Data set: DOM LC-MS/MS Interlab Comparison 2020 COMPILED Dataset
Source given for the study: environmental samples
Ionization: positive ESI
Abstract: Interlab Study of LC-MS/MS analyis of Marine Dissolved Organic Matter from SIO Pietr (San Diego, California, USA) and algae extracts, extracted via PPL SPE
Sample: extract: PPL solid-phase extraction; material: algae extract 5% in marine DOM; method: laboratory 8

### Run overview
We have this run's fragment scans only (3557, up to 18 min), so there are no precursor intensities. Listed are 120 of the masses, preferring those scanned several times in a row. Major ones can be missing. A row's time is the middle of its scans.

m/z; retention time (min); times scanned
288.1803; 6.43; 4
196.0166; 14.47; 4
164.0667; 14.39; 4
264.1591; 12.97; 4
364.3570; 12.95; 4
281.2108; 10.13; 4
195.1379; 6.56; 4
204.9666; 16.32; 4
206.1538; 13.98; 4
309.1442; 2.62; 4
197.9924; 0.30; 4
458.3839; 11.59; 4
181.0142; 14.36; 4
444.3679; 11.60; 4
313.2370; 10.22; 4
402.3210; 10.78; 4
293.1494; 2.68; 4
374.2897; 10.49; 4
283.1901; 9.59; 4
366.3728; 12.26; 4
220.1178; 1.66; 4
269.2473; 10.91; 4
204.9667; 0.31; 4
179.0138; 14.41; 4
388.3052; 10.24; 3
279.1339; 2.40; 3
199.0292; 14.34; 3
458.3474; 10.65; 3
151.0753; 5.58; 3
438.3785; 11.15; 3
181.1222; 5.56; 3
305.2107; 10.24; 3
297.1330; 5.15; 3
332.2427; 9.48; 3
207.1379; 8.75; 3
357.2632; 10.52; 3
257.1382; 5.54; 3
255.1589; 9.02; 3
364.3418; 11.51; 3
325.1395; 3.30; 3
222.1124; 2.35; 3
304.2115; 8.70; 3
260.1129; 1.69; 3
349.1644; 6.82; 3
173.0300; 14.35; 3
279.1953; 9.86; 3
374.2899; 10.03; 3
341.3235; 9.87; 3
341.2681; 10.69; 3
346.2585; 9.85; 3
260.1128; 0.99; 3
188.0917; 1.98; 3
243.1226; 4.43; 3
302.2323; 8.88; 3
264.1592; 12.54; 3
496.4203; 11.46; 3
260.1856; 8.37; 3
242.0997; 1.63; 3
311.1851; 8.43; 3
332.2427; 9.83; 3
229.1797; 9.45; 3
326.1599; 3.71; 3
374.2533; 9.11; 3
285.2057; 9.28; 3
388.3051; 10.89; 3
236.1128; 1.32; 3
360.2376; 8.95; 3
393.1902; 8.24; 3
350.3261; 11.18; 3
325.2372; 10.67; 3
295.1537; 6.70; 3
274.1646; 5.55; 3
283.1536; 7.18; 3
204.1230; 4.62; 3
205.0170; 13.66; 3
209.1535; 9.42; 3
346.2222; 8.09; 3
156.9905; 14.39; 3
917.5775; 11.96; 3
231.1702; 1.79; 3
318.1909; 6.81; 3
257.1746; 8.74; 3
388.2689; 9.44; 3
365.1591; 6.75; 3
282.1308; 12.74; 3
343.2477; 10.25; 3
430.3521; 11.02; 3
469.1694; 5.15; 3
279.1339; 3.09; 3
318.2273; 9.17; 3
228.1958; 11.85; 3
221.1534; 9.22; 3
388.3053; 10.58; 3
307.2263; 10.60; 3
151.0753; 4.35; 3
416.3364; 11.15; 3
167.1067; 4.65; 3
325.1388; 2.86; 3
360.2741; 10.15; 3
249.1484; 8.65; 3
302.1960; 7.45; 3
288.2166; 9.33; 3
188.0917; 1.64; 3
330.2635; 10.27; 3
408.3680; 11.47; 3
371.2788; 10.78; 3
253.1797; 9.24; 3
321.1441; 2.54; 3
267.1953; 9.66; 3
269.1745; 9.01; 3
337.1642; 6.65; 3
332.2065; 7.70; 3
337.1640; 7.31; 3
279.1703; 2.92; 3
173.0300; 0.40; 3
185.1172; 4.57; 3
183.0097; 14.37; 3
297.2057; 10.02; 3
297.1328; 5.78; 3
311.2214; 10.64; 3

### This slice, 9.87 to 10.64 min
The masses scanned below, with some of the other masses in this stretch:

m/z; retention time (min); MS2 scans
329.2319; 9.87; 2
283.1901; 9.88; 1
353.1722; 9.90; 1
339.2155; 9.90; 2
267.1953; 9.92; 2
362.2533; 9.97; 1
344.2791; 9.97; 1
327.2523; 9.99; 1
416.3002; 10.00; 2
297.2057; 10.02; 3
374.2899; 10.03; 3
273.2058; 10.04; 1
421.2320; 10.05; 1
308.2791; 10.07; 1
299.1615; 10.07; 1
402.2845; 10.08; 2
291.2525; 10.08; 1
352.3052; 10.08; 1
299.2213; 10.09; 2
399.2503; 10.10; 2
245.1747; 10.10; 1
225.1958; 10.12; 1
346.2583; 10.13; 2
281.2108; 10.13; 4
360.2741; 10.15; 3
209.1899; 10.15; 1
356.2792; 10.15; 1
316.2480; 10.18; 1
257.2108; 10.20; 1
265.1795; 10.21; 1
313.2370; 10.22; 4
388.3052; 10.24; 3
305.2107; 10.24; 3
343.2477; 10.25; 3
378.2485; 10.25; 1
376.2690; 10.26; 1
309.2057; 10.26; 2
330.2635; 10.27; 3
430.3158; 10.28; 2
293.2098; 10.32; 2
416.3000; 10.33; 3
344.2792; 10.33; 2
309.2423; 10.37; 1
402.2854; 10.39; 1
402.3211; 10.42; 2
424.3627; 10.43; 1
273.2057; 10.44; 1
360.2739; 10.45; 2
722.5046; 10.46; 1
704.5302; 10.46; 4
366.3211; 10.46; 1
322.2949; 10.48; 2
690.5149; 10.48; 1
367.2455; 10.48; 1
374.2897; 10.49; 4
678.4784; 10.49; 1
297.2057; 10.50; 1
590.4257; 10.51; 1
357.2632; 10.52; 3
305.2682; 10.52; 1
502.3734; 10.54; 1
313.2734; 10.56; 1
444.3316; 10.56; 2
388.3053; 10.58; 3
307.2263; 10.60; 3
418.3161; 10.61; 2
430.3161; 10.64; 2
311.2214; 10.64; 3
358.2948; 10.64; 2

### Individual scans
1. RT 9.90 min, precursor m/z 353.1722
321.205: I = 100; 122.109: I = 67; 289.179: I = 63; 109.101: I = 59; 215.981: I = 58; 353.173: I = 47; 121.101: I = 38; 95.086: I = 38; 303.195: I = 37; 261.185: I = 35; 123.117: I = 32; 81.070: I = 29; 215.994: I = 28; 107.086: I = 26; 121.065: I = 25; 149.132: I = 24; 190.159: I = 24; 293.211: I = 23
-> Ion C17H30KO5+, likely [M+K]+ of C17H30O5; structure open. This ion alone may not settle the call.
Annotated peaks: 81.070 C6H9+; 95.086 C7H11+; 107.086 C8H11+; 109.101 C8H13+; 121.065 C8H9O+; 121.101 C9H13+; 123.117 C9H15+; 149.132 C11H17+; 261.185 C17H25O2+; 353.173 C17H30KO5+ precursor

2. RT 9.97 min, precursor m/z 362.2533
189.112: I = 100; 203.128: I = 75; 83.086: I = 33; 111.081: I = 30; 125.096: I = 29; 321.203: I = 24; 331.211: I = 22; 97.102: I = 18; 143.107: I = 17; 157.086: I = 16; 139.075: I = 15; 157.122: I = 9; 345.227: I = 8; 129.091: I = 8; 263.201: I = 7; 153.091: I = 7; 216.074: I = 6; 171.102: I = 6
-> Ion C18H36NO6+, likely [M+NH4]+ of C18H32O6; structure open. Likely class: Fatty Acyls.
Annotated peaks: 83.086 C6H11+; 97.102 C7H13+; 111.081 C7H11O+; 125.096 C8H13O+; 129.091 C7H13O2+; 139.075 C8H11O2+; 143.107 C8H15O2+; 153.091 C9H13O2+; 157.086 C8H13O3+; 157.122 C9H17O2+; 171.102 C9H15O3+; 189.112 C9H17O4+; 203.128 C10H19O4+; 263.201 C17H27O2+; 331.211 C17H31O6+ (CH5N lost)

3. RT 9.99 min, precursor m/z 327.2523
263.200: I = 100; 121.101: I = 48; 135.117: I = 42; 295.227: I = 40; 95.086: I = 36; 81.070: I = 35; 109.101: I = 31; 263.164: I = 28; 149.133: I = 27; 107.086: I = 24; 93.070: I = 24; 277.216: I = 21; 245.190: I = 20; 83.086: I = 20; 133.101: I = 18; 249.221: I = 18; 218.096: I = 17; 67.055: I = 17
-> [M+H]+ of C19H34O4; a weak lead is dimethyl heptadec-8-enedioate, COC(=O)CCCCCCC=CCCCCCCCC(=O)OC or something close to it.
Structure candidates for C19H34O4 [M+H]+, most likely first: 0.32 dimethyl heptadec-8-enedioate, COC(=O)CCCCCCC=CCCCCCCCC(=O)OC; 0.68 something else
Annotated peaks: 67.055 C5H7+; 81.070 C6H9+; 83.086 C6H11+; 93.070 C7H9+; 95.086 C7H11+; 107.086 C8H11+; 109.101 C8H13+; 121.101 C9H13+; 133.101 C10H13+; 135.117 C10H15+; 149.133 C11H17+; 245.190 C17H25O+; 249.221 C17H29O+ (C2H6O3 lost); 263.200 C17H27O2+; 277.216 C18H29O2+; 295.227 C18H31O3+ (CH4O lost)

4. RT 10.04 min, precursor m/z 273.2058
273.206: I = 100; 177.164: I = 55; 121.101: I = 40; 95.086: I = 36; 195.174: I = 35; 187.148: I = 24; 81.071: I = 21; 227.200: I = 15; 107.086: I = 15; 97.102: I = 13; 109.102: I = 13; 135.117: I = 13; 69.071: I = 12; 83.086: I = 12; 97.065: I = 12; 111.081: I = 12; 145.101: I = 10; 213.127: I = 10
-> Ion C15H29O4+, likely [M+H]+ of C15H28O4; structure open. Likely class: Fatty Acyls.
Structure candidates for C15H28O4 [M+H]+, most likely first: 0.43 14-methoxy-14-oxotetradecanoic acid, COC(=O)CCCCCCCCCCCCC(=O)O; 0.06 Pentadecanedioic acid, O=C(O)CCCCCCCCCCCCCC(=O)O; 0.51 something else
Annotated peaks: 69.071 C5H9+; 81.071 C6H9+; 83.086 C6H11+; 95.086 C7H11+; 97.065 C6H9O+; 97.102 C7H13+; 107.086 C8H11+; 109.102 C8H13+; 111.081 C7H11O+; 121.101 C9H13+; 135.117 C10H15+; 145.101 C11H13+; 177.164 C13H21+; 187.148 C14H19+; 195.174 C13H23O+ (C2H6O3 lost); 227.200 C14H27O2+ (CH2O2 lost); 273.206 C15H29O4+ precursor

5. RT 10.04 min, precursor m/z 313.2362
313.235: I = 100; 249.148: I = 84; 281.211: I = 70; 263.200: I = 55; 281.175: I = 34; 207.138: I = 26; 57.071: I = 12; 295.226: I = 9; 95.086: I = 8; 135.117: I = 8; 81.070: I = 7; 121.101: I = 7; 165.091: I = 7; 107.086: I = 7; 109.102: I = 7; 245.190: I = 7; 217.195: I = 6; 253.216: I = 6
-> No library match. No confident formula. Mass differences fit H2O to 295.226, CH4O to 281.211. Small ions: 135.117 C10H15+, 121.101 C9H13+, 109.102 C8H13+, 107.086 C8H11+, 95.086 C7H11+, 81.070 C6H9+.

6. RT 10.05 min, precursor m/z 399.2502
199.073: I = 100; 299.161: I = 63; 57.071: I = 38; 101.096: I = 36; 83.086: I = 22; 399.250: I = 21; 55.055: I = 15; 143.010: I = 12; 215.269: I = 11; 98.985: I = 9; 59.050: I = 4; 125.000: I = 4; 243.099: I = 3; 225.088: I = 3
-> [M+H]+ of C18H39O7P: Tri(butoxyethyl)phosphate, CCCCOCCOP(=O)(OCCOCCCC)OCCOCCCC. Likely class: Organic phosphoric acids and derivatives.
Structure candidates for C18H39O7P [M+H]+, most likely first: 0.97 Tri(butoxyethyl)phosphate, CCCCOCCOP(=O)(OCCOCCCC)OCCOCCCC; 0.03 something else
Annotated peaks: 55.055 C4H7+; 57.071 C4H9+; 83.086 C6H11+; 98.985 H4O4P+; 101.096 C6H13O+; 143.010 C2H8O5P+; 199.073 C6H16O5P+; 299.161 C12H28O6P+; 399.250 C18H40O7P+ precursor

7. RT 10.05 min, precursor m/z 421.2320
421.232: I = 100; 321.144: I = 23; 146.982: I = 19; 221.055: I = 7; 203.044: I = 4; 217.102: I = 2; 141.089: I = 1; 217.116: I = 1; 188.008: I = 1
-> Appears at about the same time as scan 6, and the two masses fit one molecule, C18H39O7P, as [M+H]+ there and [M+Na]+ here. So this ion is probably C18H39NaO7P+.
Structure candidates for C18H39O7P [M+Na]+, most likely first: 0.17 Tri(butoxyethyl)phosphate, CCCCOCCOP(=O)(OCCOCCCC)OCCOCCCC; 0.83 something else
Annotated peaks: 146.982 C2H5NaO4P+; 203.044 C6H13NaO4P+; 221.055 C6H15NaO5P+; 321.144 C12H27NaO6P+; 421.232 C18H39NaO7P+ precursor

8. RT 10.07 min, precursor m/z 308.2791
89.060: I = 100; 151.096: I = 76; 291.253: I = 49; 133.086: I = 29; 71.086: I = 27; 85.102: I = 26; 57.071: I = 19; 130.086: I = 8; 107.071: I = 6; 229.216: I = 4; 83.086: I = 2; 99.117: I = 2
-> Ion C16H38NO4+, likely [M+NH4]+ of C16H34O4; structure open. Likely class: Organooxygen compounds.
Structure candidates for C16H34O4 [M+NH4]+, most likely first: 0.49 2-[2-(2-decoxyethoxy)ethoxy]ethanol, CCCCCCCCCCOCCOCCOCCO; 0.14 2-[2-[2-(8-methylnonoxy)ethoxy]ethoxy]ethanol, CC(C)CCCCCCCOCCOCCOCCO; 0.06 2-[2-[2-(3-methylnonoxy)ethoxy]ethoxy]ethanol, CCCCCCC(C)CCOCCOCCOCCO; 0.04 2-[2-[2-(7-methylnonoxy)ethoxy]ethoxy]ethanol, CCC(C)CCCCCCOCCOCCOCCO; 0.27 something else
Annotated peaks: 57.071 C4H9+; 71.086 C5H11+; 85.102 C6H13+; 107.071 C4H11O3+; 151.096 C6H15O4+; 291.253 C16H35O4+ (NH3 lost)

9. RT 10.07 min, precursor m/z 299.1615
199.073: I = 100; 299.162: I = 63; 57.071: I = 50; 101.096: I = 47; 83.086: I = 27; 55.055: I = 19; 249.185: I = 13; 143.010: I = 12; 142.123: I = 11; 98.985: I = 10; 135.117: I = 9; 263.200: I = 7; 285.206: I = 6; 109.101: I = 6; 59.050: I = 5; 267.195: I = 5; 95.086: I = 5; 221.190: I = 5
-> [M+H]+ of C12H27O6P: Bis(2-butoxyethyl) hydrogen phosphate, CCCCOCCOP(=O)(O)OCCOCCCC. Likely class: Organic phosphoric acids and derivatives.
Structure candidates for C12H27O6P [M+H]+, most likely first: 0.94 Bis(2-butoxyethyl) hydrogen phosphate, CCCCOCCOP(=O)(O)OCCOCCCC; 0.06 something else
Annotated peaks: 55.055 C4H7+; 57.071 C4H9+; 59.050 C3H7O+; 83.086 C6H11+; 95.086 C7H11+; 98.985 H4O4P+; 101.096 C6H13O+; 109.101 C8H13+; 135.117 C10H15+; 143.010 C2H8O5P+; 199.073 C6H16O5P+; 299.162 C12H28O6P+ precursor

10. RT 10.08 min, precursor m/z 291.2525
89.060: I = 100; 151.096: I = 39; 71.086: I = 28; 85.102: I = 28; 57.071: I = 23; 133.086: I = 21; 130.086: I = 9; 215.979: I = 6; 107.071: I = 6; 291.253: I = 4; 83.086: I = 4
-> Elutes with scan 8, and the two masses fit one molecule, C16H34O4, as [M+NH4]+ there and [M+H]+ here. Likely 2-[2-(2-decoxyethoxy)ethoxy]ethanol, CCCCCCCCCCOCCOCCOCCO or a close isomer (C16H34O4, [M+H]+). Likely class: Organooxygen compounds.
Annotated peaks: 57.071 C4H9+; 71.086 C5H11+; 85.102 C6H13+; 107.071 C4H11O3+; 151.096 C6H15O4+; 291.253 C16H35O4+ precursor

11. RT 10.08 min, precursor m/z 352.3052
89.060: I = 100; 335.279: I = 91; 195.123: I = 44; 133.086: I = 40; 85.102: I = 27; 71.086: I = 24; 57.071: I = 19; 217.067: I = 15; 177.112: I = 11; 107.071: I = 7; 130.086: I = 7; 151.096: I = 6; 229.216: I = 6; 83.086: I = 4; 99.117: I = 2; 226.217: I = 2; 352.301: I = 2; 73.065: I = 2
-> Ion C18H42NO5+, likely [M+NH4]+ of C18H38O5; structure open. Likely class: Organooxygen compounds.
Structure candidates for C18H38O5 [M+NH4]+, most likely first: 0.37 2-[2-[2-(2-decoxyethoxy)ethoxy]ethoxy]ethanol, CCCCCCCCCCOCCOCCOCCOCCO; 0.05 2-[2-[2-[2-(8-methylnonoxy)ethoxy]ethoxy]ethoxy]ethanol, CC(C)CCCCCCCOCCOCCOCCOCCO; 0.58 something else
Annotated peaks: 57.071 C4H9+; 71.086 C5H11+; 83.086 C6H11+; 85.102 C6H13+; 107.071 C4H11O3+; 151.096 C6H15O4+; 195.123 C8H19O5+; 335.279 C18H39O5+ (NH3 lost)

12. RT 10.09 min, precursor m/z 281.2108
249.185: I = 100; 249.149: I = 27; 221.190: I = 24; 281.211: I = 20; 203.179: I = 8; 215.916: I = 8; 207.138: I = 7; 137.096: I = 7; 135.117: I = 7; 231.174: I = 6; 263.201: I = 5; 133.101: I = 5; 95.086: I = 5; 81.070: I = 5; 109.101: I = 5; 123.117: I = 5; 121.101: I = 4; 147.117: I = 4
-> Ion formula C17H29O3+; adduct and structure open.
Annotated peaks: 81.070 C6H9+; 95.086 C7H11+; 109.101 C8H13+; 121.101 C9H13+; 123.117 C9H15+; 133.101 C10H13+; 135.117 C10H15+; 137.096 C9H13O+; 147.117 C11H15+; 203.179 C15H23+ (C2H6O3 lost); 207.138 C13H19O2+ (C4H10O lost); 221.190 C15H25O+ (C2H4O2 lost); 231.174 C16H23O+; 249.185 C16H25O2+ (CH4O lost); 263.201 C17H27O2+ (H2O lost); 281.211 C17H29O3+ precursor

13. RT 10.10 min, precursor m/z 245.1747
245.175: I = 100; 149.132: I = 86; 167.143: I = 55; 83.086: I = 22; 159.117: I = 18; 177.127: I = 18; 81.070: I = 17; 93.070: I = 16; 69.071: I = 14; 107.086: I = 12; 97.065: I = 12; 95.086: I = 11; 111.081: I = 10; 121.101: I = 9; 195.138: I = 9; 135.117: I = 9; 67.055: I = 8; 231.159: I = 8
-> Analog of Dodecanedioic acid (O=C(O)CCCCCCCCCCC(=O)O); mass difference +14.0157, +CH2. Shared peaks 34, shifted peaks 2. So [M+H]+ of C13H24O4. Suggests one more CH2 (methylated form or homolog).
Annotated peaks: 67.055 C5H7+; 69.071 C5H9+; 81.070 C6H9+; 83.086 C6H11+; 93.070 C7H9+; 95.086 C7H11+; 97.065 C6H9O+; 107.086 C8H11+; 111.081 C7H11O+; 121.101 C9H13+; 135.117 C10H15+; 149.132 C11H17+; 159.117 C12H15+; 167.143 C11H19O+ (C2H6O3 lost); 177.127 C12H17O+; 195.138 C12H19O2+; 231.159 C12H23O4+ (CH2 lost); 245.175 C13H25O4+ precursor

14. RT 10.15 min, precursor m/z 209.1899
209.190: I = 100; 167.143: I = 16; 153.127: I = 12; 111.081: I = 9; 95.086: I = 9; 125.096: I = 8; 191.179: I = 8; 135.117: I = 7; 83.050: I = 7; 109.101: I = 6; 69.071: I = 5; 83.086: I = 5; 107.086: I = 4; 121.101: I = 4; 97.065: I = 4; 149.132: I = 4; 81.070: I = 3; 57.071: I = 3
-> Ion formula C14H25O+; adduct and structure open.
Annotated peaks: 57.071 C4H9+; 69.071 C5H9+; 81.070 C6H9+; 83.050 C5H7O+; 83.086 C6H11+; 95.086 C7H11+; 97.065 C6H9O+; 107.086 C8H11+; 109.101 C8H13+; 111.081 C7H11O+ (C7H14 lost); 121.101 C9H13+ (C5H12O lost); 125.096 C8H13O+ (C6H12 lost); 135.117 C10H15+ (C4H10O lost); 149.132 C11H17+ (C3H8O lost); 153.127 C10H17O+ (C4H8 lost); 167.143 C11H19O+ (C3H6 lost); 191.179 C14H23+ (H2O lost); 209.190 C14H25O+ precursor

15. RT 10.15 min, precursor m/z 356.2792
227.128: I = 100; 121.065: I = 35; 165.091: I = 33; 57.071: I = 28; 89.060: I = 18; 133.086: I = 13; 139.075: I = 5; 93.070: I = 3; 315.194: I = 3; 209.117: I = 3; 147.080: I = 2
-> Ion formula C20H38NO4+; adduct and structure open. Likely class: Benzene and substituted derivatives.
Annotated peaks: 57.071 C4H9+; 121.065 C8H9O+; 139.075 C8H11O2+; 165.091 C10H13O2+; 227.128 C12H19O4+

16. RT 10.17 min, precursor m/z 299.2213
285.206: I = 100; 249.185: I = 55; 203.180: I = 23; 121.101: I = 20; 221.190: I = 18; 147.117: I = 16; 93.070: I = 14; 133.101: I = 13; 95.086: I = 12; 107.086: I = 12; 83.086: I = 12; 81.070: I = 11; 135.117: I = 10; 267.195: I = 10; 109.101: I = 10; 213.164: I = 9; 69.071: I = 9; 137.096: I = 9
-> Ion formula C17H31O4+; adduct and structure open.
Annotated peaks: 69.071 C5H9+; 81.070 C6H9+; 83.086 C6H11+; 93.070 C7H9+; 95.086 C7H11+; 107.086 C8H11+; 109.101 C8H13+; 121.101 C9H13+; 133.101 C10H13+; 135.117 C10H15+; 137.096 C9H13O+; 147.117 C11H15+; 203.180 C15H23+; 213.164 C16H21+; 221.190 C15H25O+ (C2H6O3 lost); 249.185 C16H25O2+; 267.195 C16H27O3+ (CH4O lost); 285.206 C16H29O4+ (CH2 lost)

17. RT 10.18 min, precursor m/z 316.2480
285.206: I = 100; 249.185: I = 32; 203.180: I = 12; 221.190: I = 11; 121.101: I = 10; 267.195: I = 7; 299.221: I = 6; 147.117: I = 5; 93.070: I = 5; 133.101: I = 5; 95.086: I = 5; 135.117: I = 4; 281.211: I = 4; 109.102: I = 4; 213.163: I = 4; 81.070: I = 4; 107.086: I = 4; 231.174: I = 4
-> Ion formula C17H34NO4+; adduct and structure open.
Annotated peaks: 93.070 C7H9+; 95.086 C7H11+; 109.102 C8H13+; 121.101 C9H13+; 133.101 C10H13+; 135.117 C10H15+; 147.117 C11H15+; 203.180 C15H23+; 221.190 C15H25O+; 249.185 C16H25O2+; 267.195 C16H27O3+; 281.211 C17H29O3+ (H2O + NH3 lost); 285.206 C16H29O4+ (CH5N lost)

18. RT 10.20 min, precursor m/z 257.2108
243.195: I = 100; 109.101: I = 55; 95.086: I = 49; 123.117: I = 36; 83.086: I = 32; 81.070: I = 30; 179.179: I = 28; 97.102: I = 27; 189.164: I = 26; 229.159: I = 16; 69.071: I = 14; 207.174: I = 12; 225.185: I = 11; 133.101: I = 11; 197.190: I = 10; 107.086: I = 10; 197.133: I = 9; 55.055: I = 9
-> Ion formula C15H29O3+; adduct and structure open.
Annotated peaks: 55.055 C4H7+; 69.071 C5H9+; 81.070 C6H9+; 83.086 C6H11+; 95.086 C7H11+; 97.102 C7H13+; 107.086 C8H11+; 109.101 C8H13+; 123.117 C9H15+; 133.101 C10H13+; 179.179 C13H23+ (C2H6O3 lost); 189.164 C14H21+; 197.190 C13H25O+ (C2H4O2 lost); 207.174 C14H23O+; 225.185 C14H25O2+ (CH4O lost); 243.195 C14H27O3+ (CH2 lost)

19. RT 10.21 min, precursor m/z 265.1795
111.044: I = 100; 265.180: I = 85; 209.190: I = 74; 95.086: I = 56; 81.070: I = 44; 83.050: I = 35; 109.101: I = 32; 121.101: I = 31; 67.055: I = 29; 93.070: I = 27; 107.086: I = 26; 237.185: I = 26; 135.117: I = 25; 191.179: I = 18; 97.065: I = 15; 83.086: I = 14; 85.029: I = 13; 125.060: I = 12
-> Ion formula C16H25O3+; adduct and structure open.
Annotated peaks: 67.055 C5H7+; 81.070 C6H9+; 83.050 C5H7O+; 83.086 C6H11+; 85.029 C4H5O2+; 93.070 C7H9+; 95.086 C7H11+; 97.065 C6H9O+; 107.086 C8H11+; 109.101 C8H13+; 111.044 C6H7O2+; 121.101 C9H13+; 125.060 C7H9O2+; 135.117 C10H15+; 191.179 C14H23+ (C2H2O3 lost); 209.190 C14H25O+ (C2O2 lost); 237.185 C15H25O2+ (CO lost); 265.180 C16H25O3+ precursor

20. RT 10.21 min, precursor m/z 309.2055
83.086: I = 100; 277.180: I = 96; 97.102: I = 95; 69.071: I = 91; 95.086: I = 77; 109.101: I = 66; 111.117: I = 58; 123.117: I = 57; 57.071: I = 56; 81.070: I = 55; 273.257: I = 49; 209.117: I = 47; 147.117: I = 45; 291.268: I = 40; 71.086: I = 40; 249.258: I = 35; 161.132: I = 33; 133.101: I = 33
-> Ion formula C18H29O4+; adduct and structure open.
Annotated peaks: 57.071 C4H9+; 69.071 C5H9+; 71.086 C5H11+; 81.070 C6H9+; 83.086 C6H11+; 95.086 C7H11+; 97.102 C7H13+; 109.101 C8H13+; 111.117 C8H15+; 123.117 C9H15+; 133.101 C10H13+; 147.117 C11H15+; 161.132 C12H17+; 209.117 C12H17O3+; 277.180 C17H25O3+ (CH4O lost)

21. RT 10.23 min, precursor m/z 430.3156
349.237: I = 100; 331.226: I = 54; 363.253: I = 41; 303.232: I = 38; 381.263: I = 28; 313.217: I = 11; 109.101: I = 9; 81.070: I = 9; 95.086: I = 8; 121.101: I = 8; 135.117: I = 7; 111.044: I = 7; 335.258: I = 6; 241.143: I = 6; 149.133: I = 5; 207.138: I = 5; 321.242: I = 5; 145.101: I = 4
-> Ion formula C23H44NO6+; adduct and structure open.
Annotated peaks: 81.070 C6H9+; 95.086 C7H11+; 109.101 C8H13+; 111.044 C6H7O2+; 121.101 C9H13+; 135.117 C10H15+; 145.101 C11H13+; 149.133 C11H17+; 207.138 C13H19O2+; 241.143 C13H21O4+; 303.232 C20H31O2+; 313.217 C21H29O2+; 321.242 C20H33O3+; 331.226 C21H31O3+; 335.258 C21H35O3+; 349.237 C21H33O4+; 363.253 C22H35O4+; 381.263 C22H37O5+

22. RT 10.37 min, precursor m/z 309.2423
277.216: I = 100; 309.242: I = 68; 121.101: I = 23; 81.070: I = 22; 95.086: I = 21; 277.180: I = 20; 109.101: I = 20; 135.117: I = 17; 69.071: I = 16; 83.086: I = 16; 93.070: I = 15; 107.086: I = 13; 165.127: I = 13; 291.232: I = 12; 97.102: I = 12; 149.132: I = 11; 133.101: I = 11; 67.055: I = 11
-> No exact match. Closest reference: FA 18:1;O methyl ester ([M+H-H2O]+ 295.2632), shifted by +13.9793 (+O -H2). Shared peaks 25, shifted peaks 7. That gives C19H33O3+. Treat the relationship as a lead only.
Annotated peaks: 67.055 C5H7+; 69.071 C5H9+; 81.070 C6H9+; 83.086 C6H11+; 93.070 C7H9+; 95.086 C7H11+; 97.102 C7H13+; 107.086 C8H11+; 109.101 C8H13+; 121.101 C9H13+; 133.101 C10H13+; 135.117 C10H15+; 149.132 C11H17+; 165.127 C11H17O+; 277.216 C18H29O2+ (CH4O lost); 309.242 C19H33O3+ precursor

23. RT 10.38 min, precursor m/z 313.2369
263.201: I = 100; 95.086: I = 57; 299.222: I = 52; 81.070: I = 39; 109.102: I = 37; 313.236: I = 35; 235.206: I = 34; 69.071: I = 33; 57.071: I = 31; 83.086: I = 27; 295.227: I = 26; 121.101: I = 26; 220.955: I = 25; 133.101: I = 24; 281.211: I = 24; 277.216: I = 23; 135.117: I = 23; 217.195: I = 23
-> Level 3: related to the [M+H]+ ion of Acaranoic acid, CCCCCCCCCCC1CC(C(=O)O)C(C)C(=O)O1, with +CH2 (+14.0157 Da). (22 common, 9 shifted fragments) Ion C18H33O4+, neutral C18H32O4. Treat the relationship as a lead only.
Annotated peaks: 57.071 C4H9+; 69.071 C5H9+; 81.070 C6H9+; 83.086 C6H11+; 95.086 C7H11+; 109.102 C8H13+; 121.101 C9H13+; 133.101 C10H13+; 135.117 C10H15+; 217.195 C16H25+; 235.206 C16H27O+ (C2H6O3 lost); 263.201 C17H27O2+; 277.216 C18H29O2+ (2 H2O lost); 281.211 C17H29O3+ (CH4O lost); 295.227 C18H31O3+ (H2O lost); 313.236 C18H33O4+ precursor

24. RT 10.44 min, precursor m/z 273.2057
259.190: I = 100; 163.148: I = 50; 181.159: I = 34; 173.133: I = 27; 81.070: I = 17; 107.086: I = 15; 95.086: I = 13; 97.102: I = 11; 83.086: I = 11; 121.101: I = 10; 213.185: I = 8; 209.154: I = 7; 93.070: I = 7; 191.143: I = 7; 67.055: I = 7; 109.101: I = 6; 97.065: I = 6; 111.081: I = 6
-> Ion formula C15H29O4+; adduct and structure open. Likely class: Fatty Acyls.
Annotated peaks: 67.055 C5H7+; 81.070 C6H9+; 83.086 C6H11+; 93.070 C7H9+; 95.086 C7H11+; 97.065 C6H9O+; 97.102 C7H13+; 107.086 C8H11+; 109.101 C8H13+; 111.081 C7H11O+; 121.101 C9H13+; 163.148 C12H19+; 173.133 C13H17+; 181.159 C12H21O+ (C3H8O3 lost); 191.143 C13H19O+; 209.154 C13H21O2+; 213.185 C13H25O2+ (C2H4O2 lost); 259.190 C14H27O4+ (CH2 lost)

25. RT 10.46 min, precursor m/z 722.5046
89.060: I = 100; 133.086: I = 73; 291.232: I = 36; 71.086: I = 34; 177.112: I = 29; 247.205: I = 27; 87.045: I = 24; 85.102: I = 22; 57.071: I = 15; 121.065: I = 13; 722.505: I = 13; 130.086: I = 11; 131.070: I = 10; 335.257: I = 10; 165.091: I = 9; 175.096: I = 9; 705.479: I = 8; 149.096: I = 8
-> Ion formula C37H72NO12+; adduct and structure open. Likely class: Phenol ethers.
Annotated peaks: 57.071 C4H9+; 71.086 C5H11+; 85.102 C6H13+; 87.045 C4H7O2+; 89.060 C4H9O2+; 121.065 C8H9O+; 131.070 C6H11O3+; 133.086 C6H13O3+; 149.096 C10H13O+; 165.091 C10H13O2+; 175.096 C8H15O4+; 177.112 C8H17O4+; 247.205 C17H27O+; 291.232 C19H31O2+; 705.479 C37H69O12+ (NH3 lost); 722.505 C37H72NO12+ precursor

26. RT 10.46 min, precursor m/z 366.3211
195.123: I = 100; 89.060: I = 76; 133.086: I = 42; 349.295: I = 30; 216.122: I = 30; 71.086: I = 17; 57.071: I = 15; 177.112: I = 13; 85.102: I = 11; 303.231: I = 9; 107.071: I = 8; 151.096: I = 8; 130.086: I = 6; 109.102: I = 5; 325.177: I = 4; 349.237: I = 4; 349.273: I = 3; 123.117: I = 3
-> Ion C19H44NO5+, likely [M+NH4]+ of C19H40O5; structure open. Likely class: Organooxygen compounds.
Structure candidates for C19H40O5 [M+NH4]+, most likely first: 0.49 2-[2-[2-(2-undecoxyethoxy)ethoxy]ethoxy]ethanol, CCCCCCCCCCCOCCOCCOCCOCCO; 0.51 something else
Annotated peaks: 57.071 C4H9+; 71.086 C5H11+; 85.102 C6H13+; 107.071 C4H11O3+; 109.102 C8H13+; 151.096 C6H15O4+; 195.123 C8H19O5+; 349.295 C19H41O5+ (NH3 lost)

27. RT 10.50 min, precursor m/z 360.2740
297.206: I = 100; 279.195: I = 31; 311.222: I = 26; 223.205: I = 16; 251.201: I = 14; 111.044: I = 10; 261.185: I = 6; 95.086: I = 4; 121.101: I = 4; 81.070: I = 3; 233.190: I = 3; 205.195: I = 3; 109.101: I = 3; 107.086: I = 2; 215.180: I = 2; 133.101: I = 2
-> Ion formula C19H38NO5+; adduct and structure open.
Annotated peaks: 95.086 C7H11+; 111.044 C6H7O2+; 223.205 C15H27O+; 251.201 C16H27O2+; 261.185 C17H25O2+; 279.195 C17H27O3+; 297.206 C17H29O4+; 311.222 C18H31O4+

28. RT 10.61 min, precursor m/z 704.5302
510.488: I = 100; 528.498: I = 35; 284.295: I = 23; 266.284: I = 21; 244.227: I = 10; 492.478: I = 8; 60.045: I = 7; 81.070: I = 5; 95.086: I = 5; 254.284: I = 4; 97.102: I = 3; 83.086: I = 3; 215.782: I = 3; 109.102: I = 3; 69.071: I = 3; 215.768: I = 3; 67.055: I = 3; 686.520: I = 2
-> [M+H]+ of C38H73NO10; a weak lead is Alpha-Galactouronosylceramide II, CCCCCCCCCCCCCCCC(O)C(COC1OC(C(=O)O)C(O)C(O)C1O)NC(=O)C(O)CCCCCCCCCCCC or something close to it. Likely class: Sphingolipids.
Annotated peaks: 60.045 C2H6NO+; 81.070 C6H9+; 95.086 C7H11+; 244.227 C14H30NO2+; 266.284 C18H36N+; 284.295 C18H38NO+; 492.478 C32H62NO2+; 510.488 C32H64NO3+; 528.498 C32H66NO4+

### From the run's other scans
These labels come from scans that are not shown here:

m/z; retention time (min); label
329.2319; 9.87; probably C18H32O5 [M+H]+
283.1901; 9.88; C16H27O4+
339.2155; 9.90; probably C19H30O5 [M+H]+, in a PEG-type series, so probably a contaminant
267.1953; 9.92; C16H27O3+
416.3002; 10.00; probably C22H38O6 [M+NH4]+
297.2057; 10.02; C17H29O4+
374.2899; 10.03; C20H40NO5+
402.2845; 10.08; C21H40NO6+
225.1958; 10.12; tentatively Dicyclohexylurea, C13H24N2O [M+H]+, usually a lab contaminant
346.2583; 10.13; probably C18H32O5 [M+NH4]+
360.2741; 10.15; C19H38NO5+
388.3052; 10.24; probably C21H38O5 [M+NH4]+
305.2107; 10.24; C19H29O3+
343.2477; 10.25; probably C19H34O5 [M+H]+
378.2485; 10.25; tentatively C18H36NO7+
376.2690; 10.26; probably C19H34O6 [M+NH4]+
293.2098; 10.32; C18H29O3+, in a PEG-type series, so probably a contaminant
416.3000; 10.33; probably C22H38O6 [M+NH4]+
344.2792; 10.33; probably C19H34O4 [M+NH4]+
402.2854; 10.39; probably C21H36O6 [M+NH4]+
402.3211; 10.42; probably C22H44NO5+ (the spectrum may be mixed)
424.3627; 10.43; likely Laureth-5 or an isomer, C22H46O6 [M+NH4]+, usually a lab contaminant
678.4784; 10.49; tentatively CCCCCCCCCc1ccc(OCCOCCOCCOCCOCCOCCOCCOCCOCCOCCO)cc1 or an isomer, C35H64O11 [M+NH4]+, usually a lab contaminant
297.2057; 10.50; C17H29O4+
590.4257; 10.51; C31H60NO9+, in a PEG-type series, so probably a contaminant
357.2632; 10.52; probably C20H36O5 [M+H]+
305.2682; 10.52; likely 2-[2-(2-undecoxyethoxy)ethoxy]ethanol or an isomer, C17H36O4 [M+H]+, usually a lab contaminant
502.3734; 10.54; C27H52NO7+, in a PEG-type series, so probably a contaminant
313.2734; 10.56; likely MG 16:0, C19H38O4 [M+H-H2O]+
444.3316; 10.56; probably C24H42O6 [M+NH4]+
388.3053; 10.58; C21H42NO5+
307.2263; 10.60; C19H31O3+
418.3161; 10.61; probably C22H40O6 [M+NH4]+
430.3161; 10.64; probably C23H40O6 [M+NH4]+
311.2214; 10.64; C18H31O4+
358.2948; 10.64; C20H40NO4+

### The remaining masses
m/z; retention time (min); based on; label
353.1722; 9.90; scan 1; probably C17H30O5 [M+K]+
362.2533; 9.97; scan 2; probably C18H32O6 [M+NH4]+
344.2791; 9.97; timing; probably [M+NH4]+ of the molecule that gives 327.2523 (tentatively dimethyl heptadec-8-enedioate or an isomer)
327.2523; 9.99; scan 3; tentatively dimethyl heptadec-8-enedioate or an isomer, C19H34O4 [M+H]+
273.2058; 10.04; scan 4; probably C15H28O4 [M+H]+
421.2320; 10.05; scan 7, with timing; probably [M+Na]+ of the molecule that gives 399.2503 (Tri(butoxyethyl)phosphate), usually a lab contaminant
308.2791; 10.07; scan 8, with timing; probably [M+NH4]+ of the molecule that gives 291.2525 (likely 2-[2-(2-decoxyethoxy)ethoxy]ethanol or an isomer), usually a lab contaminant
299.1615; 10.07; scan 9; Bis(2-butoxyethyl) hydrogen phosphate, C12H27O6P [M+H]+, usually a lab contaminant
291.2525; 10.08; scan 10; likely 2-[2-(2-decoxyethoxy)ethoxy]ethanol or an isomer, C16H34O4 [M+H]+, usually a lab contaminant
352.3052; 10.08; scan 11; probably C18H38O5 [M+NH4]+
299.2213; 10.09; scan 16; C17H31O4+
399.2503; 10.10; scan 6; Tri(butoxyethyl)phosphate, C18H39O7P [M+H]+, usually a lab contaminant
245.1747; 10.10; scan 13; probably C13H24O4 [M+H]+
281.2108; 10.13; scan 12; C17H29O3+
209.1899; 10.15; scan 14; C14H25O+
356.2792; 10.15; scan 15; C20H38NO4+
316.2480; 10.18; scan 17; C17H34NO4+
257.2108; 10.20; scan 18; C15H29O3+
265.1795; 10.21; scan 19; C16H25O3+
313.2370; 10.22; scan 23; probably C18H32O4 [M+H]+
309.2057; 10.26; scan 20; C18H29O4+
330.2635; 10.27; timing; probably [M+NH4]+ of the molecule that gives 313.2370 (C18H32O4)
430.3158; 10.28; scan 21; C23H44NO6+
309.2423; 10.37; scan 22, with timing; probably [M+H-H2O]+ of the molecule that gives 344.2792 (C19H34O4)
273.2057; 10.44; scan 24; C15H29O4+
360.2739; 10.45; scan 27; C19H38NO5+
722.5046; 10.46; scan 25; C37H72NO12+
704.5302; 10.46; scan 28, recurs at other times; tentatively Alpha-Galactouronosylceramide II or an isomer, C38H73NO10 [M+H]+ (perhaps background, or a peak's tail)
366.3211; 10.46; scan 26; probably C19H40O5 [M+NH4]+
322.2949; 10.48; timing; probably [M+NH4]+ of the molecule that gives 305.2682 (likely 2-[2-(2-undecoxyethoxy)ethoxy]ethanol or an isomer), usually a lab contaminant
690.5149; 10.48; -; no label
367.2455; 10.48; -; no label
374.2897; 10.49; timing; probably [M+NH4]+ of the molecule that gives 357.2632 (C20H36O5)

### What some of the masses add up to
- At 9.99 min, 2 masses probably come from one molecule, tentatively dimethyl heptadec-8-enedioate or an isomer (C19H34O4): 327.2523 [M+H]+ and 344.2791 [M+NH4]+.
- At 10.08 min, 2 masses probably come from one molecule, likely 2-[2-(2-decoxyethoxy)ethoxy]ethanol or an isomer (C16H34O4), usually a lab contaminant: 291.2525 [M+H]+ and 308.2791 [M+NH4]+.
- At 10.10 min, 2 masses probably come from one molecule, Tri(butoxyethyl)phosphate (C18H39O7P), usually a lab contaminant: 399.2503 [M+H]+ and 421.2320 [M+Na]+.
- At 10.22 min, 2 masses probably come from one molecule, C18H32O4: 313.2370 [M+H]+ and 330.2635 [M+NH4]+.
- At 10.33 min, 2 masses probably come from one molecule, C19H34O4: 344.2792 [M+NH4]+ and 309.2423 [M+H-H2O]+.
- At 10.52 min, 2 masses probably come from one molecule, C20H36O5: 357.2632 [M+H]+ and 374.2897 [M+NH4]+.
- At 10.52 min, 2 masses probably come from one molecule, likely 2-[2-(2-undecoxyethoxy)ethoxy]ethanol or an isomer (C17H36O4), usually a lab contaminant: 305.2682 [M+H]+ and 322.2949 [M+NH4]+.